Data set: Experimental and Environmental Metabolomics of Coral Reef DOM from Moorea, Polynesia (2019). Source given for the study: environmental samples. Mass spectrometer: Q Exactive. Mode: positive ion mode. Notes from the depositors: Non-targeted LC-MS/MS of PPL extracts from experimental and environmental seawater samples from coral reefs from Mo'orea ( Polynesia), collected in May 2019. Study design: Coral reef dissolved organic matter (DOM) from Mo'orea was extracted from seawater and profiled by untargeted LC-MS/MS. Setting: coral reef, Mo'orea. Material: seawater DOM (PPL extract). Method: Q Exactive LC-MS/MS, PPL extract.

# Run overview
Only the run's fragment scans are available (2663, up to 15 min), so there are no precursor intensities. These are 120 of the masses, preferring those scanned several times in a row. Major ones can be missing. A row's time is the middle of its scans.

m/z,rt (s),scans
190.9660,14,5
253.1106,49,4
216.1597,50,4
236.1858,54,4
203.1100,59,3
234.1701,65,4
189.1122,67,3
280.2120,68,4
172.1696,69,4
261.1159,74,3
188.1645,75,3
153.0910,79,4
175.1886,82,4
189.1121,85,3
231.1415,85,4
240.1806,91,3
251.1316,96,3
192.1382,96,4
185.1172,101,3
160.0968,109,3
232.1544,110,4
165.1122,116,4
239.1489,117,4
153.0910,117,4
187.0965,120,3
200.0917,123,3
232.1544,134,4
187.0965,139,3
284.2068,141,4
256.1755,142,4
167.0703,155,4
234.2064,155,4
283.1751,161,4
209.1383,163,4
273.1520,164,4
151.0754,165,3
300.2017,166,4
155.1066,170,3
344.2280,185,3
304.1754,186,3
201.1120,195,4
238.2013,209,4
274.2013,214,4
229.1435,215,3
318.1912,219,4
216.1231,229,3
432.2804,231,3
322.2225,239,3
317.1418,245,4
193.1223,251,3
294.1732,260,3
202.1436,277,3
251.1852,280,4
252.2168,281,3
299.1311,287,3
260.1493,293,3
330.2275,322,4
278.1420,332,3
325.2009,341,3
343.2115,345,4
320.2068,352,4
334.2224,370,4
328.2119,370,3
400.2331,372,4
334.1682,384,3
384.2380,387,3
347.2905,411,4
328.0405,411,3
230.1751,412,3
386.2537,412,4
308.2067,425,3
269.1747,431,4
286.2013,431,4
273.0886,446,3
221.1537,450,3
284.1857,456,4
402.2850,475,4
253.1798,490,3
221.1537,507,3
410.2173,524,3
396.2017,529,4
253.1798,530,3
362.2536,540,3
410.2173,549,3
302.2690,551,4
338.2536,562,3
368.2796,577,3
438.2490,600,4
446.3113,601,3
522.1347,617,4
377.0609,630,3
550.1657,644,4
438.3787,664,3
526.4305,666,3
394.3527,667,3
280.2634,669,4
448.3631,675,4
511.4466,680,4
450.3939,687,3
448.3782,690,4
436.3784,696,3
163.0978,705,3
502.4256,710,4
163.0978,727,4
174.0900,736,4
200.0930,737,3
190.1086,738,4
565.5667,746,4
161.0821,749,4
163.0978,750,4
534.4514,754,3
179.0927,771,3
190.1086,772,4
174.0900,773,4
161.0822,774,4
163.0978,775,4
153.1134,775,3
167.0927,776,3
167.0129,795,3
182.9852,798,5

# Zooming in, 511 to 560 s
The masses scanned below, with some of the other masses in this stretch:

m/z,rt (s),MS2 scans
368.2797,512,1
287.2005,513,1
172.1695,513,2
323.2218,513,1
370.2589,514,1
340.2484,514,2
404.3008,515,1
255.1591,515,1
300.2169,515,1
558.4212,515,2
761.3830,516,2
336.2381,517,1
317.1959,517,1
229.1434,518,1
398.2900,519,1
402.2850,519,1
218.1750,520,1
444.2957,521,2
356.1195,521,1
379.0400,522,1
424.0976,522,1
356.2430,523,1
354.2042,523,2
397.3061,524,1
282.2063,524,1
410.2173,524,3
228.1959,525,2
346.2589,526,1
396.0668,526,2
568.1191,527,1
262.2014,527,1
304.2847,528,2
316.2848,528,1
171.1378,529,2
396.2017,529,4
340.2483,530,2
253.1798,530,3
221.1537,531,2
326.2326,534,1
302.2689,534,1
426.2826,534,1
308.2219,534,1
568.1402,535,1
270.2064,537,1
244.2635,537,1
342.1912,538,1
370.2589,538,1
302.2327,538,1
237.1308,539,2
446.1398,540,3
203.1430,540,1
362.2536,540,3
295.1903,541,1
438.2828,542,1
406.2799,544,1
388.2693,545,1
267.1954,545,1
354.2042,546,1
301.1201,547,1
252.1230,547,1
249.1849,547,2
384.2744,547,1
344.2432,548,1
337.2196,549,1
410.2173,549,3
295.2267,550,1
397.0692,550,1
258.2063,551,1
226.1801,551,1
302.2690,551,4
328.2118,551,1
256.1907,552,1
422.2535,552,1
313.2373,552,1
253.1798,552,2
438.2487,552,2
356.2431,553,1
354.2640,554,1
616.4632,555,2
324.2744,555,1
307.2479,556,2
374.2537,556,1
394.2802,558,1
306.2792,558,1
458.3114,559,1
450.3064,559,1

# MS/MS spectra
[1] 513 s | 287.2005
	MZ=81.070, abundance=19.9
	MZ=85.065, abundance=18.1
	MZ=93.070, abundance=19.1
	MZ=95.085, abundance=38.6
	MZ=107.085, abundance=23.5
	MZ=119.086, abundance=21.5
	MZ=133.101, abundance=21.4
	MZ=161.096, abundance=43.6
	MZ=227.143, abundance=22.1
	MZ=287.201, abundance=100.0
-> Ion formula C19H27O2+; adduct and structure open.
Annotated peaks: 81.070 C6H9+; 85.065 C5H9O+; 93.070 C7H9+ (loss of C12H18O2); 95.085 C7H11+ (loss of C12H16O2); 107.085 C8H11+ (loss of C11H16O2); 119.086 C9H11+ (loss of C10H16O2); 161.096 C11H13O+ (loss of C8H14O); 227.143 C16H19O+ (loss of C3H8O); 287.201 precursor

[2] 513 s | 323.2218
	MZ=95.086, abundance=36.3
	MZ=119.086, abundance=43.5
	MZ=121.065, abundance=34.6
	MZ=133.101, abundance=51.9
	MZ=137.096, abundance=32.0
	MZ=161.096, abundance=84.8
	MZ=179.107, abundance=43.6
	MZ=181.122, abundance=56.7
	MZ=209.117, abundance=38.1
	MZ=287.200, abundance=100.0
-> C19H31O4+; most likely C19H30O4 as [M+H]+. No structure assigned.
Annotated peaks: 95.086 C7H11+; 119.086 C9H11+; 121.065 C8H9O+; 137.096 C9H13O+ (loss of C10H18O3); 161.096 C11H13O+ (loss of C8H18O3); 179.107 C11H15O2+ (loss of C8H16O2); 181.122 C11H17O2+ (loss of C8H14O2); 209.117 C12H17O3+ (loss of C7H14O); 287.200 C19H27O2+ (loss of 2 H2O)

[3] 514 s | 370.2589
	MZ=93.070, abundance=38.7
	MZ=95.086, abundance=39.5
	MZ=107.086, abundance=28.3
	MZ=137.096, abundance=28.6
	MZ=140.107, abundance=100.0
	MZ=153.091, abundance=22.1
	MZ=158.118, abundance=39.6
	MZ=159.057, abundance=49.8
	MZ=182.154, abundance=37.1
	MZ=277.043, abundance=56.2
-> Ion formula C20H36NO5+; adduct and structure open.
Annotated peaks: 93.070 C7H9+; 95.086 C7H11+; 107.086 C8H11+; 137.096 C9H13O+; 153.091 C9H13O2+; 158.118 C8H16NO2+; 182.154 C11H20NO+ (loss of C9H16O4)

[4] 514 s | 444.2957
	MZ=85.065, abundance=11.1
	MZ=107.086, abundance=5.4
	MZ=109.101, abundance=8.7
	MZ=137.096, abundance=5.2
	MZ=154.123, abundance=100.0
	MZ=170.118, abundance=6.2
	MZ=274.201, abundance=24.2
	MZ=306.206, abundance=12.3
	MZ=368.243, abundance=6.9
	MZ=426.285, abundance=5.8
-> C23H42NO7+; most likely C23H41NO7 as [M+H]+. No structure assigned. Likely class: Carboxylic acids and derivatives.
Annotated peaks: 85.065 C5H9O+; 107.086 C8H11+; 109.101 C8H13+; 137.096 C9H13O+; 154.123 C9H16NO+; 170.118 C9H16NO2+; 274.201 C14H28NO4+ (loss of C9H14O3); 368.243 C20H34NO5+ (loss of C3H8O2); 426.285 C23H40NO6+ (loss of H2O)

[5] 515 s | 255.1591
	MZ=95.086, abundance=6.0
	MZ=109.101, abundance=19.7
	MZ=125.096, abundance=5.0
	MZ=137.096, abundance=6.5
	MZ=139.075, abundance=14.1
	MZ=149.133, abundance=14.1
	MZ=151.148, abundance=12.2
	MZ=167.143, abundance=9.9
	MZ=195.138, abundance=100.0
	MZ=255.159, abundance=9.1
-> Ion formula C14H23O4+; adduct and structure open.
Annotated peaks: 95.086 C7H11+ (loss of C7H12O4); 109.101 C8H13+ (loss of C6H10O4); 125.096 C8H13O+ (loss of C6H10O3); 137.096 C9H13O+ (loss of C5H10O3); 139.075 C8H11O2+ (loss of C6H12O2); 149.133 C11H17+ (loss of C3H6O4); 151.148 C11H19+ (loss of C3H4O4); 167.143 C11H19O+ (loss of C3H4O3); 195.138 C12H19O2+ (loss of C2H4O2); 255.159 precursor

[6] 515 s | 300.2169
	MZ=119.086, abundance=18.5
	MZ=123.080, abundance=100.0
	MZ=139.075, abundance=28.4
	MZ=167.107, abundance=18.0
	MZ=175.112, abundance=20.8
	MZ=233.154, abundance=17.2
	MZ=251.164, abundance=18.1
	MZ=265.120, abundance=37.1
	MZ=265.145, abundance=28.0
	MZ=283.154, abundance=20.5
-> C16H30NO4+; most likely C16H26O4 as [M+NH4]+. No structure assigned.
Annotated peaks: 119.086 C9H11+; 139.075 C8H11O2+ (loss of C8H19NO2); 167.107 C10H15O2+ (loss of C6H15NO2); 233.154 C15H21O2+; 251.164 C15H23O3+

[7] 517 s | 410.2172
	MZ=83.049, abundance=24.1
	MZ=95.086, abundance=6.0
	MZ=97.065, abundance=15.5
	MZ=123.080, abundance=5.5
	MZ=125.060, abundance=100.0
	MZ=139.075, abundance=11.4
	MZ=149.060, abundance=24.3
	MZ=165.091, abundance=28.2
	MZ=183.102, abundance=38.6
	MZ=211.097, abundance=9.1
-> C21H32NO7+; most likely C21H28O7 as [M+NH4]+. No structure assigned.
Annotated peaks: 83.049 C5H7O+; 95.086 C7H11+; 97.065 C6H9O+; 125.060 C7H9O2+; 139.075 C8H11O2+; 149.060 C9H9O2+; 165.091 C10H13O2+; 183.102 C10H15O3+; 211.097 C11H15O4+ (loss of C10H17NO3)

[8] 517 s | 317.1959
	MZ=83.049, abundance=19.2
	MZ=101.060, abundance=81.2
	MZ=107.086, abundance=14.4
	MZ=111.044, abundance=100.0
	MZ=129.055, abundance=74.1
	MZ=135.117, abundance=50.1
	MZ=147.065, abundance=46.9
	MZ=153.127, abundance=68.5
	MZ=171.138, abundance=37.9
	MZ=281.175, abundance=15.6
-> C16H29O6+; most likely C16H28O6 as [M+H]+. No structure assigned.
Annotated peaks: 83.049 C5H7O+; 101.060 C5H9O2+; 107.086 C8H11+; 111.044 C6H7O2+; 129.055 C6H9O3+ (loss of C10H20O3); 135.117 C10H15+ (loss of C6H14O6); 147.065 C6H11O4+ (loss of C10H18O2); 153.127 C10H17O+ (loss of C6H12O5); 171.138 C10H19O2+ (loss of C6H10O4); 281.175 C16H25O4+ (loss of 2 H2O)

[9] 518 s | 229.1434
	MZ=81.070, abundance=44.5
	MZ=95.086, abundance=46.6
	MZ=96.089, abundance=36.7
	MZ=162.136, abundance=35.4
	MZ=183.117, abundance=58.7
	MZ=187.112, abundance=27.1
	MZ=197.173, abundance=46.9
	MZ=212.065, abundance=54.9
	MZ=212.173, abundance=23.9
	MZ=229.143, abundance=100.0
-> Ion formula C12H21O4+; adduct and structure open. May be an in-source fragment.

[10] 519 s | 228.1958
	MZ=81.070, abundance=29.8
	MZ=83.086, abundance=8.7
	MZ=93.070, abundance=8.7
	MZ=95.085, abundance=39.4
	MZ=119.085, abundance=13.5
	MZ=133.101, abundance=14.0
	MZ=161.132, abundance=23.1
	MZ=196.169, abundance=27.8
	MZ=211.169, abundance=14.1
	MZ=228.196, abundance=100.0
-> Ion formula C13H26NO2+; adduct and structure open.
Annotated peaks: 81.070 C6H9+ (loss of C7H17NO2); 83.086 C6H11+ (loss of C7H15NO2); 93.070 C7H9+; 95.085 C7H11+ (loss of C6H15NO2); 119.085 C9H11+; 161.132 C12H17+; 196.169 C12H22NO+ (loss of CH4O); 211.169 C13H23O2+ (loss of NH3); 228.196 precursor

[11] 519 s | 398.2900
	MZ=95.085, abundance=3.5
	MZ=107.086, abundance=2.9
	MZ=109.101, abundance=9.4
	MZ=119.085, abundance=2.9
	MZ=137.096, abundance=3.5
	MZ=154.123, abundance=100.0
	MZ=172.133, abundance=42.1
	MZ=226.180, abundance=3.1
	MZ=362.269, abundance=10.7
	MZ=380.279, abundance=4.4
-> C22H40NO5+; most likely C22H39NO5 as [M+H]+. No structure assigned. Likely class: Fatty Acyls.
Structure candidates for C22H39NO5 [M+H]+, most likely first: O=C(O)CCCCCCCCCCCC(=O)NCC1(CC(=O)O)CCCCC1 (in silico): 10%; something else: 90%
Annotated peaks: 109.101 C8H13+; 154.123 C9H16NO+; 172.133 C9H18NO2+; 362.269 C22H36NO3+ (loss of 2 H2O); 380.279 C22H38NO4+ (loss of H2O)

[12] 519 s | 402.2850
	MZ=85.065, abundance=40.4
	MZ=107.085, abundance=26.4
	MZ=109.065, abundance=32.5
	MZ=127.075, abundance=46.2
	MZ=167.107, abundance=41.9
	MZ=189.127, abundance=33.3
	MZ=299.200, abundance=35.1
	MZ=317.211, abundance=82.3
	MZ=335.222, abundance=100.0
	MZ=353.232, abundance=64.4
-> C21H40NO6+; most likely C21H36O6 as [M+NH4]+. No structure assigned.
Annotated peaks: 85.065 C5H9O+; 107.085 C8H11+; 109.065 C7H9O+; 127.075 C7H11O2+; 167.107 C10H15O2+; 189.127 C13H17O+; 299.200 C20H27O2+; 317.211 C20H29O3+; 335.222 C20H31O4+; 353.232 C20H33O5+

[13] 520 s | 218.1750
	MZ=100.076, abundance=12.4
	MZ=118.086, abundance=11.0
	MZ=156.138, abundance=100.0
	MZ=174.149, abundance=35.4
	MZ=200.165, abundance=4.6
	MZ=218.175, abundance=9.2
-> Ion formula C11H24NO3+; adduct and structure open.
Annotated peaks: 100.076 C5H10NO+ (loss of C6H14O2); 118.086 C5H12NO2+ (loss of C6H12O); 156.138 C9H18NO+ (loss of C2H6O2); 174.149 C9H20NO2+ (loss of C2H4O); 200.165 C11H22NO2+ (loss of H2O); 218.175 precursor

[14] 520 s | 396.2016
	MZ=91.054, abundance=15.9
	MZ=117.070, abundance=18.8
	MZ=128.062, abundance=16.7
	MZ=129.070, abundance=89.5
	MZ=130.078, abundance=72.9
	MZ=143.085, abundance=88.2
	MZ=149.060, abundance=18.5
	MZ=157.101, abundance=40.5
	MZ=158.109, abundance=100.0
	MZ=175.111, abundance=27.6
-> C20H30NO7+; most likely C20H26O7 as [M+NH4]+. No structure assigned.
Annotated peaks: 91.054 C7H7+; 117.070 C9H9+; 128.062 C10H8+•; 129.070 C10H9+; 130.078 C10H10+•; 143.085 C11H11+; 149.060 C9H9O2+; 157.101 C12H13+; 158.109 C12H14+•; 175.111 C12H15O+

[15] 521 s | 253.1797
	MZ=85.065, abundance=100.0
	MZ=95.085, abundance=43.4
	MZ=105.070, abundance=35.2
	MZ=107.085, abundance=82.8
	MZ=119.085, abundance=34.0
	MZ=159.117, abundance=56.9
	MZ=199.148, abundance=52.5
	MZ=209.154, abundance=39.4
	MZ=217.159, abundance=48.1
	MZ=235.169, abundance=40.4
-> Ion formula C15H25O3+; adduct and structure open.
Annotated peaks: 85.065 C5H9O+ (loss of C10H16O2); 95.085 C7H11+ (loss of C8H14O3); 105.070 C8H9+ (loss of C7H16O3); 107.085 C8H11+ (loss of C7H14O3); 119.085 C9H11+ (loss of C6H14O3); 159.117 C12H15+; 199.148 C15H19+ (loss of 3 H2O); 209.154 C13H21O2+ (loss of C2H4O); 217.159 C15H21O+ (loss of 2 H2O); 235.169 C15H23O2+ (loss of H2O)

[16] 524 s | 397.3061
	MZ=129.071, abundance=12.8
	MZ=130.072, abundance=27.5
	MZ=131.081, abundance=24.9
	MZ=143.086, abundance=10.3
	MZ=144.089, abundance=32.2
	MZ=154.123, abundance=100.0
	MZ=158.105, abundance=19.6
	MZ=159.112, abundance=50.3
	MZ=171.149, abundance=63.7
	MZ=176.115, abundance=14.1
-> C22H41N2O4+; most likely C22H40N2O4 as [M+H]+. No structure assigned.
Annotated peaks: 129.071 C10H9+; 131.081 C5H11N2O2+; 143.086 C11H11+; 154.123 C9H16NO+; 159.112 C7H15N2O2+; 171.149 C9H19N2O+

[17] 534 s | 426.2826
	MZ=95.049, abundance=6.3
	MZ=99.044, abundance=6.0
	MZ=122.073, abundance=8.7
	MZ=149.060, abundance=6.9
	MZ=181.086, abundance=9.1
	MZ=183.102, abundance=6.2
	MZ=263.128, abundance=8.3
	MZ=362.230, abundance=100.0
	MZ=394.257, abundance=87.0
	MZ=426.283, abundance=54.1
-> Best ion formula, uncertain: C21H41NNaO6+. Another ion of the same compound would help confirm this.
Annotated peaks: 95.049 C6H7O+; 99.044 C5H7O2+; 149.060 C9H9O2+; 181.086 C10H13O3+; 183.102 C10H15O3+; 394.257 C20H37NNaO5+ (loss of CH4O); 426.283 precursor

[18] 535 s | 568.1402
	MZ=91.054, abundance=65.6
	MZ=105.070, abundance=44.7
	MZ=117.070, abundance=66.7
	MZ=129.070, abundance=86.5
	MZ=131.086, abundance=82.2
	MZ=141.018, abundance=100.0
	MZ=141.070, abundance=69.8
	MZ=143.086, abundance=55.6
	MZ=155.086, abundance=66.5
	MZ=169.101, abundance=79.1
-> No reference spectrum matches. Candidate ion formulas, none certain: C23H26N3O14+, score 0.08. Fragments with one fitting formula: 169.101 C13H13+, 155.086 C12H11+, 143.086 C11H11+, 141.070 C11H9+, 141.018 C6H5O4+, 131.086 C10H11+, 129.070 C10H9+, 117.070 C9H9+, 105.070 C8H9+.

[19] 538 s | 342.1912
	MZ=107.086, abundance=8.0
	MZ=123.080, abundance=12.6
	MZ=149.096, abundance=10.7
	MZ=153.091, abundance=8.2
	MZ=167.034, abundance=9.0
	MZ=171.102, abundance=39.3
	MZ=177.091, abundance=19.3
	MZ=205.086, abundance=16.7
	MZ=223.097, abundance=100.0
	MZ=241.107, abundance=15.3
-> C17H28NO6+; most likely C17H24O6 as [M+NH4]+. No structure assigned.
Annotated peaks: 107.086 C8H11+; 149.096 C10H13O+ (loss of C7H15NO5); 153.091 C9H13O2+ (loss of C8H15NO4); 167.034 C8H7O4+ (loss of C9H21NO2); 171.102 C9H15O3+ (loss of C8H13NO3); 177.091 C11H13O2+ (loss of C6H15NO4); 223.097 C12H15O4+ (loss of C5H13NO2); 241.107 C12H17O5+ (loss of C5H11NO)

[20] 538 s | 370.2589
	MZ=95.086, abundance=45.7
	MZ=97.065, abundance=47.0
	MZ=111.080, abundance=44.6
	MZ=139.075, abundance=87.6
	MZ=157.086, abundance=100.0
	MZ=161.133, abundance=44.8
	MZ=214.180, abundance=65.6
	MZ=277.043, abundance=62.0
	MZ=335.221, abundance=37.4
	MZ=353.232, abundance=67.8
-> Ion formula C20H36NO5+; adduct and structure open.
Annotated peaks: 95.086 C7H11+; 97.065 C6H9O+; 111.080 C7H11O+; 139.075 C8H11O2+; 157.086 C8H13O3+; 161.133 C12H17+; 214.180 C12H24NO2+ (loss of C8H12O3); 335.221 C20H31O4+ (loss of H2O + NH3); 353.232 C20H33O5+ (loss of NH3)

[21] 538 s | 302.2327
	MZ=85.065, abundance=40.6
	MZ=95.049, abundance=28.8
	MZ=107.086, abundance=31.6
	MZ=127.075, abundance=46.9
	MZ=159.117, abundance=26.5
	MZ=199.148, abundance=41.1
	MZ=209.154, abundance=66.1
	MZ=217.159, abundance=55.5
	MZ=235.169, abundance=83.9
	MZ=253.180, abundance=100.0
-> C16H32NO4+; most likely C16H28O4 as [M+NH4]+. No structure assigned.
Annotated peaks: 85.065 C5H9O+; 95.049 C6H7O+; 107.086 C8H11+; 127.075 C7H11O2+ (loss of C9H21NO2); 159.117 C12H15+; 199.148 C15H19+; 209.154 C13H21O2+; 217.159 C15H21O+; 235.169 C15H23O2+; 253.180 C15H25O3+

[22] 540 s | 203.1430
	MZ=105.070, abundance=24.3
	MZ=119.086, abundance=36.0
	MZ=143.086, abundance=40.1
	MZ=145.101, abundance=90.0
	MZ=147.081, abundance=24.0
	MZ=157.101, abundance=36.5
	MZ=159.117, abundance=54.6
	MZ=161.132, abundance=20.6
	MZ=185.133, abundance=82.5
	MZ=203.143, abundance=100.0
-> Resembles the [M+H-2H2O]+ spectrum of Dihydrojasmonic Acid (CCCCCC1C(=O)CCC1CC(=O)O, m/z 177.1274); the precursor differs by +C2H2. That gives C14H19O+. Suggests C2H2 more (two carbons and a double bond). The scaffold is a hypothesis.
Annotated peaks: 105.070 C8H9+ (loss of C6H10O); 119.086 C9H11+ (loss of C5H8O); 143.086 C11H11+ (loss of C3H8O); 145.101 C11H13+ (loss of C3H6O); 147.081 C10H11O+ (loss of C4H8); 157.101 C12H13+ (loss of C2H6O); 159.117 C12H15+ (loss of C2H4O); 161.132 C12H17+ (loss of C2H2O); 185.133 C14H17+ (loss of H2O); 203.143 precursor

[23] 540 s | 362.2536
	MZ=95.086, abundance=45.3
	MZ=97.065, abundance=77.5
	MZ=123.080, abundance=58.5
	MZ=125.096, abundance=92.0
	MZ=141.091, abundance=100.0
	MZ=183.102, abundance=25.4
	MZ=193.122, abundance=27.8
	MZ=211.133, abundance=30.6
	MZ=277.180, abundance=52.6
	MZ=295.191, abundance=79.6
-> Best ion formula, uncertain: C18H36NO6+.
Annotated peaks: 95.086 C7H11+; 97.065 C6H9O+; 125.096 C8H13O+; 141.091 C8H13O2+; 183.102 C10H15O3+; 193.122 C12H17O2+; 277.180 C17H25O3+; 295.191 C17H27O4+

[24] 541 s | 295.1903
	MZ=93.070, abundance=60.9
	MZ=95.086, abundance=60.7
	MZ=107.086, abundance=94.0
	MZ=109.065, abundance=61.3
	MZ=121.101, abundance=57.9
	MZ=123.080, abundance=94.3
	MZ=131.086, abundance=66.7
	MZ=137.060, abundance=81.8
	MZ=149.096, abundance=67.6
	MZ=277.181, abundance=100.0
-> Ion formula C17H27O4+; adduct and structure open.
Annotated peaks: 93.070 C7H9+; 95.086 C7H11+; 107.086 C8H11+ (loss of C9H16O4); 109.065 C7H9O+ (loss of C10H18O3); 131.086 C10H11+ (loss of C7H16O4); 137.060 C8H9O2+ (loss of C9H18O2); 149.096 C10H13O+ (loss of C7H14O3); 277.181 C17H25O3+ (loss of H2O)

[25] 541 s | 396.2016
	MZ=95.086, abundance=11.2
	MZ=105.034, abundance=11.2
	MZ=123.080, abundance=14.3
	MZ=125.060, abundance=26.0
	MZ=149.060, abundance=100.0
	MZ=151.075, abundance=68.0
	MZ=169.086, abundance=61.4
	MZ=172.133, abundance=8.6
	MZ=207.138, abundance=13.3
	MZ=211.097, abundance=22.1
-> C20H30NO7+; most likely C20H26O7 as [M+NH4]+. No structure assigned.
Annotated peaks: 95.086 C7H11+; 105.034 C7H5O+; 125.060 C7H9O2+; 149.060 C9H9O2+; 151.075 C9H11O2+; 169.086 C9H13O3+; 172.133 C9H18NO2+; 207.138 C13H19O2+ (loss of C7H11NO5); 211.097 C11H15O4+ (loss of C9H15NO3)

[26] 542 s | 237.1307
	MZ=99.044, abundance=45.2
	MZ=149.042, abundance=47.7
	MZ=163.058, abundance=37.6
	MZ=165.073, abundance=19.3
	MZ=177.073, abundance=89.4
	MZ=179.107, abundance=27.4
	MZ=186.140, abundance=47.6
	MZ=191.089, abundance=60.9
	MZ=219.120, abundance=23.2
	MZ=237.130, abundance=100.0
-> Ion formula C14H21OS+; adduct and structure open.
Annotated peaks: 149.042 C9H9S+ (loss of C5H12O); 163.058 C10H11S+ (loss of C4H10O); 165.073 C10H13S+ (loss of C4H8O); 177.073 C11H13S+ (loss of C3H8O); 186.140 C14H18+•; 191.089 C12H15S+ (loss of C2H6O); 219.120 C14H19S+ (loss of H2O); 237.130 precursor

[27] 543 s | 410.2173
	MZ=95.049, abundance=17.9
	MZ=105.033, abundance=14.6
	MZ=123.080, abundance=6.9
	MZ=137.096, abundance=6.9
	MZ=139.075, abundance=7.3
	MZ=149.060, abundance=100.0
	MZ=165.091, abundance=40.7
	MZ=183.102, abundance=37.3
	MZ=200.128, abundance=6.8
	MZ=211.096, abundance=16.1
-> C21H32NO7+; most likely C21H28O7 as [M+NH4]+. No structure assigned.
Annotated peaks: 95.049 C6H7O+; 105.033 C7H5O+; 137.096 C9H13O+; 139.075 C8H11O2+; 149.060 C9H9O2+; 165.091 C10H13O2+; 183.102 C10H15O3+; 200.128 C10H18NO3+; 211.096 C11H15O4+ (loss of C10H17NO3)

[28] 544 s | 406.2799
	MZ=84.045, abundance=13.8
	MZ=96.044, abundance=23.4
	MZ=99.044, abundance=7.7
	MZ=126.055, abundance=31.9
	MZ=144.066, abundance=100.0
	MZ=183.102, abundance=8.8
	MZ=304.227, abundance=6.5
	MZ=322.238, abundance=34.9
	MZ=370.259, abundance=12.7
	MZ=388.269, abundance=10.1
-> Ion formula C20H40NO7+; adduct and structure open.
Annotated peaks: 84.045 C4H6NO+; 96.044 C5H6NO+; 99.044 C5H7O2+; 126.055 C6H8NO2+; 144.066 C6H10NO3+; 183.102 C10H15O3+; 304.227 C19H30NO2+; 322.238 C19H32NO3+; 370.259 C20H36NO5+ (loss of 2 H2O); 388.269 C20H38NO6+ (loss of H2O)

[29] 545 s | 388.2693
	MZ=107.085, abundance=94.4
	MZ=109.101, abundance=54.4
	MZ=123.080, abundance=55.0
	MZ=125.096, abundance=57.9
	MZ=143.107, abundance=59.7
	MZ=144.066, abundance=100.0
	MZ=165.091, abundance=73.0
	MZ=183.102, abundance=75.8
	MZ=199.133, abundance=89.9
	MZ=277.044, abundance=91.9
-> Ion formula C20H38NO6+; adduct and structure open. Another ion of the same compound would help confirm this.
Annotated peaks: 107.085 C8H11+; 109.101 C8H13+; 125.096 C8H13O+; 143.107 C8H15O2+; 144.066 C6H10NO3+; 165.091 C10H13O2+; 183.102 C10H15O3+; 199.133 C11H19O3+ (loss of C9H19NO3)

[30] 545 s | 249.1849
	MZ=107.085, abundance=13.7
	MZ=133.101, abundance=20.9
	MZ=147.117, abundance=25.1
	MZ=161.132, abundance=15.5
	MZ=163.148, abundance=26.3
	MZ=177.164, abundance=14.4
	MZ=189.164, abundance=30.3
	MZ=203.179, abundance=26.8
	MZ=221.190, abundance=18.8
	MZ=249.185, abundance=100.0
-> Ion formula C16H25O2+; adduct and structure open.
Annotated peaks: 107.085 C8H11+ (loss of C8H14O2); 147.117 C11H15+ (loss of C5H10O2); 161.132 C12H17+ (loss of C4H8O2); 163.148 C12H19+ (loss of C4H6O2); 177.164 C13H21+ (loss of C3H4O2); 189.164 C14H21+ (loss of C2H4O2); 203.179 C15H23+ (loss of CH2O2); 221.190 C15H25O+ (loss of CO); 249.185 precursor

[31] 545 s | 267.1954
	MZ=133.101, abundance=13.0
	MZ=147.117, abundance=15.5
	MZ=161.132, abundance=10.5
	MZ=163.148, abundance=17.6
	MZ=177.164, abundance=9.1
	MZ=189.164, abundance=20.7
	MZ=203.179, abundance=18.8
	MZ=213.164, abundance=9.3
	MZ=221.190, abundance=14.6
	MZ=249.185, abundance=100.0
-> Level 3: related to the [M+H-H2O]+ ion of 12,15-dihydroxy-7-methyl-8-oxabicyclo[11.3.0]hexadeca-2,10-dien-9-one, CC1CCCC=CC2CC(O)CC2C(O)C=CC(=O)O1, with +H4 (+4.0313 Da). Ion formula C16H27O3+. Most simply four more hydrogens, position undetermined. The formula is firmer than the structure.
Annotated peaks: 147.117 C11H15+ (loss of C5H12O3); 161.132 C12H17+ (loss of C4H10O3); 163.148 C12H19+ (loss of C4H8O3); 177.164 C13H21+ (loss of C3H6O3); 189.164 C14H21+ (loss of C2H6O3); 203.179 C15H23+ (loss of CH2O2 + H2O); 213.164 C16H21+ (loss of 3 H2O); 221.190 C15H25O+ (loss of CH2O2); 249.185 C16H25O2+ (loss of H2O)

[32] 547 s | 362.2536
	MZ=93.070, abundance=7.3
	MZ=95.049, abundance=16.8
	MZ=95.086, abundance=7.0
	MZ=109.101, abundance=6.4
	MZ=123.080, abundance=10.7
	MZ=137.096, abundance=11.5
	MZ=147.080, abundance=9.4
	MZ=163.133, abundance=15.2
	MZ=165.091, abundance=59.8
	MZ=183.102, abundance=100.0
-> C18H36NO6+; most likely C18H32O6 as [M+NH4]+. No structure assigned.
Annotated peaks: 93.070 C7H9+; 95.049 C6H7O+; 95.086 C7H11+; 109.101 C8H13+; 137.096 C9H13O+; 147.080 C10H11O+; 163.133 C8H19O3+ (loss of C10H17NO3); 165.091 C10H13O2+; 183.102 C10H15O3+

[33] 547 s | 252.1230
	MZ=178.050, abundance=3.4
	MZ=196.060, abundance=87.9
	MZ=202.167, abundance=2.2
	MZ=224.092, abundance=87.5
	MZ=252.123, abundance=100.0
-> Ion formula C13H18NO4+; adduct and structure open.
Annotated peaks: 196.060 C9H10NO4+ (loss of C4H8); 224.092 C11H14NO4+ (loss of C2H4); 252.123 precursor

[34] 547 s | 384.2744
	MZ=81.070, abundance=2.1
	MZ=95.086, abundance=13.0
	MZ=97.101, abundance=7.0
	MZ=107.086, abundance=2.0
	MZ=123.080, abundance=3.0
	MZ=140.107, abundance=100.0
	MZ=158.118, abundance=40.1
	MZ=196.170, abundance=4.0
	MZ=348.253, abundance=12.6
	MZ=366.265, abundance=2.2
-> C21H38NO5+; most likely C21H37NO5 as [M+H]+. No structure assigned.
Structure candidates for C21H37NO5 [M+H]+, most likely first: O=C(O)CCCCCCCCCCCC(=O)NCC1CCC(C(=O)O)CC1 (in silico): 12%; something else: 88%
Annotated peaks: 95.086 C7H11+; 97.101 C7H13+; 140.107 C8H14NO+; 158.118 C8H16NO2+; 196.170 C12H22NO+ (loss of C9H16O4); 348.253 C21H34NO3+ (loss of 2 H2O)

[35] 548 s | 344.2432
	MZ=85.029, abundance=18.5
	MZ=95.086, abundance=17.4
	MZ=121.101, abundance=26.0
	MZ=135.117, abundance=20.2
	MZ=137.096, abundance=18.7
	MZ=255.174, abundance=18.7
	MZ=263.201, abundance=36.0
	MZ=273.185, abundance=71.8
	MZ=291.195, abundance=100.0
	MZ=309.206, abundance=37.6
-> C18H34NO5+; most likely C18H30O5 as [M+NH4]+. No structure assigned.
Annotated peaks: 85.029 C4H5O2+; 95.086 C7H11+; 135.117 C10H15+; 137.096 C9H13O+; 255.174 C18H23O+; 263.201 C17H27O2+; 273.185 C18H25O2+; 291.195 C18H27O3+ (loss of 2 H2O + NH3); 309.206 C18H29O4+ (loss of H2O + NH3)

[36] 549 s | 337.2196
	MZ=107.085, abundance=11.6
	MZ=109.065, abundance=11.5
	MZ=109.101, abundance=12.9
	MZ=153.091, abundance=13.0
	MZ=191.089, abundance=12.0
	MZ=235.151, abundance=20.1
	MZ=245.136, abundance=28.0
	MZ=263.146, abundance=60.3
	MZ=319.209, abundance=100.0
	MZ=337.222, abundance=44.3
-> The ion is best explained as C20H33O2S+.
Annotated peaks: 107.085 C8H11+; 109.065 C7H9O+; 109.101 C8H13+; 153.091 C9H13O2+ (loss of C11H20S); 191.089 C12H15S+ (loss of C8H18O2); 235.151 C15H23S+ (loss of C5H10O2); 263.146 C16H23OS+ (loss of C4H10O); 319.209 C20H31OS+ (loss of H2O); 337.222 precursor

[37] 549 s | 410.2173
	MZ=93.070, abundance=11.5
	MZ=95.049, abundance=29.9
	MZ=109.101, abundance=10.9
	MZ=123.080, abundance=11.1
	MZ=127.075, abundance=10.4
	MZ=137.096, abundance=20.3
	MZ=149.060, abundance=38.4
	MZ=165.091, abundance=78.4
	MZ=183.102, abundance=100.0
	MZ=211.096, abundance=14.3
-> C21H32NO7+; most likely C21H28O7 as [M+NH4]+. No structure assigned.
Annotated peaks: 93.070 C7H9+; 95.049 C6H7O+; 109.101 C8H13+; 127.075 C7H11O2+; 137.096 C9H13O+; 149.060 C9H9O2+; 165.091 C10H13O2+; 183.102 C10H15O3+; 211.096 C11H15O4+ (loss of C10H17NO3)

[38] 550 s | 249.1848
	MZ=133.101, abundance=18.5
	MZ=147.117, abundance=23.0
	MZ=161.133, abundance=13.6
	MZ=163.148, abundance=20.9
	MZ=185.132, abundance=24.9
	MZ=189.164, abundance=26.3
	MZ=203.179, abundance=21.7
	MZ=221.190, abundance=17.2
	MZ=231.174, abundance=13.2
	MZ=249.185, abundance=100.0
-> Ion formula C16H25O2+; adduct and structure open.
Annotated peaks: 147.117 C11H15+ (loss of C5H10O2); 161.133 C12H17+ (loss of C4H8O2); 163.148 C12H19+ (loss of C4H6O2); 185.132 C14H17+; 189.164 C14H21+ (loss of C2H4O2); 203.179 C15H23+ (loss of CH2O2); 221.190 C15H25O+ (loss of CO); 231.174 C16H23O+ (loss of H2O); 249.185 precursor

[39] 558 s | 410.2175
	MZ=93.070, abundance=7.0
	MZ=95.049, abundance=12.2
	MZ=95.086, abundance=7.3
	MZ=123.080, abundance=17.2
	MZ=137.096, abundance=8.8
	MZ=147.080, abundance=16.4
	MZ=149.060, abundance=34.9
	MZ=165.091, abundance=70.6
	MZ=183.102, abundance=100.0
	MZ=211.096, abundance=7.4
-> C21H32NO7+; most likely C21H28O7 as [M+NH4]+. No structure assigned.
Annotated peaks: 93.070 C7H9+; 95.049 C6H7O+; 95.086 C7H11+; 137.096 C9H13O+; 147.080 C10H11O+; 149.060 C9H9O2+; 165.091 C10H13O2+; 183.102 C10H15O3+; 211.096 C11H15O4+ (loss of C10H17NO3)

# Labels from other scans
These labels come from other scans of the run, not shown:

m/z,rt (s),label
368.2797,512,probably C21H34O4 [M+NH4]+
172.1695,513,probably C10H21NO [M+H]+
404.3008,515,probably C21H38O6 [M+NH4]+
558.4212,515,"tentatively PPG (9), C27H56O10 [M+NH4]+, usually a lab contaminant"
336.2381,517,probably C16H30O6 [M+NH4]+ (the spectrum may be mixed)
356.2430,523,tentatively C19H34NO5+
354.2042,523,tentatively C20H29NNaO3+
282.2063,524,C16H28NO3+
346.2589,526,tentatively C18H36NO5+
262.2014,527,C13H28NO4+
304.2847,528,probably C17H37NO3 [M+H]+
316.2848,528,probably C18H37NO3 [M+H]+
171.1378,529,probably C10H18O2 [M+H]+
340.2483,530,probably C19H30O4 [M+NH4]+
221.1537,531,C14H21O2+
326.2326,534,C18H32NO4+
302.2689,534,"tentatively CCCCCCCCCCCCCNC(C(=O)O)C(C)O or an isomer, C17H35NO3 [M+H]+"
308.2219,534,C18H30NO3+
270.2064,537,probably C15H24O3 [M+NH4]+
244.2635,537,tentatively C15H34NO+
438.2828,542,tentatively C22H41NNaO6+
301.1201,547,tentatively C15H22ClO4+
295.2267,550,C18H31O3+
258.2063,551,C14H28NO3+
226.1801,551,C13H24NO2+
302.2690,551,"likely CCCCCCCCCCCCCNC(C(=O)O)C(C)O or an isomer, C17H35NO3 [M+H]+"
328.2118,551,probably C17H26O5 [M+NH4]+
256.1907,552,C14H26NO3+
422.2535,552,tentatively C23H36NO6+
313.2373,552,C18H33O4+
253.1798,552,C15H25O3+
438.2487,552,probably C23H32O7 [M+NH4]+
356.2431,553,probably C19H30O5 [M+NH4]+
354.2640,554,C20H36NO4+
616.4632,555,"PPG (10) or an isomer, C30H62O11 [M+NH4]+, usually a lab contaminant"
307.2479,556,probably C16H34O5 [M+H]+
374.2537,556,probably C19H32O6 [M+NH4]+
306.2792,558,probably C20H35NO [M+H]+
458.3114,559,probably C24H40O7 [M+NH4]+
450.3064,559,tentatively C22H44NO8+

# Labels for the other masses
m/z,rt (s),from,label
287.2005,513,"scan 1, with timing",probably [M+H-2H2O]+ of the molecule that gives 323.2218 (C19H30O4)
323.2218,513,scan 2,probably C19H30O4 [M+H]+
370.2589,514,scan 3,C20H36NO5+
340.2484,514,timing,probably [M+NH4]+ of the molecule that gives 323.2218 (C19H30O4)
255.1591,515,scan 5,C14H23O4+
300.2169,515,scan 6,probably C16H26O4 [M+NH4]+
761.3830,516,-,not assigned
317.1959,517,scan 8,probably C16H28O6 [M+H]+
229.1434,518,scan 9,probably C12H21O4+
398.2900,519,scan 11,probably C22H39NO5 [M+H]+
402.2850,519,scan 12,probably C21H36O6 [M+NH4]+
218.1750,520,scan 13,C11H24NO3+
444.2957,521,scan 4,probably C23H41NO7 [M+H]+
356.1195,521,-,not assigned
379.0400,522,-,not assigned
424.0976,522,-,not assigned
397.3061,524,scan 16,probably C22H40N2O4 [M+H]+
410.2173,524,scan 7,probably C21H28O7 [M+NH4]+
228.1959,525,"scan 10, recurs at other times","C13H26NO2+ (perhaps background, or a peak's tail)"
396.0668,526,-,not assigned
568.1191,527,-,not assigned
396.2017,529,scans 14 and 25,probably C20H26O7 [M+NH4]+
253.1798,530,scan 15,C15H25O3+
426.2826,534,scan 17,tentatively C21H41NNaO6+
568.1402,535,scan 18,not assigned
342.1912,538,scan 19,probably C17H24O6 [M+NH4]+
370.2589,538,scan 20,C20H36NO5+
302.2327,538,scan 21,probably C16H28O4 [M+NH4]+
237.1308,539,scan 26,C14H21OS+
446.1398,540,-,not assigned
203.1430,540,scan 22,C14H19O+
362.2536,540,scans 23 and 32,probably C18H32O6 [M+NH4]+
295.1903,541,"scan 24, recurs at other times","C17H27O4+ (perhaps background, or a peak's tail)"
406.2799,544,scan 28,C20H40NO7+
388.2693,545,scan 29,probably C20H38NO6+
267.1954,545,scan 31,C16H27O3+
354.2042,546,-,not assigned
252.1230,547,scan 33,C13H18NO4+
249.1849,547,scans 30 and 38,C16H25O2+
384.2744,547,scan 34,probably C21H37NO5 [M+H]+
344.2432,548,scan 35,probably C18H30O5 [M+NH4]+
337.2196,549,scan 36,C20H33O2S+
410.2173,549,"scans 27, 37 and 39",probably C21H28O7 [M+NH4]+
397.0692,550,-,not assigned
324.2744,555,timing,probably [M+NH4]+ of the molecule that gives 307.2479 (C16H34O5)
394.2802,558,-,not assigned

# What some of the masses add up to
- At 513 s, 3 masses probably come from one molecule, C19H30O4: 323.2218 [M+H]+, 340.2484 [M+NH4]+ and 287.2005 [M+H-2H2O]+.
- At 556 s, 2 masses probably come from one molecule, C16H34O5: 307.2479 [M+H]+ and 324.2744 [M+NH4]+.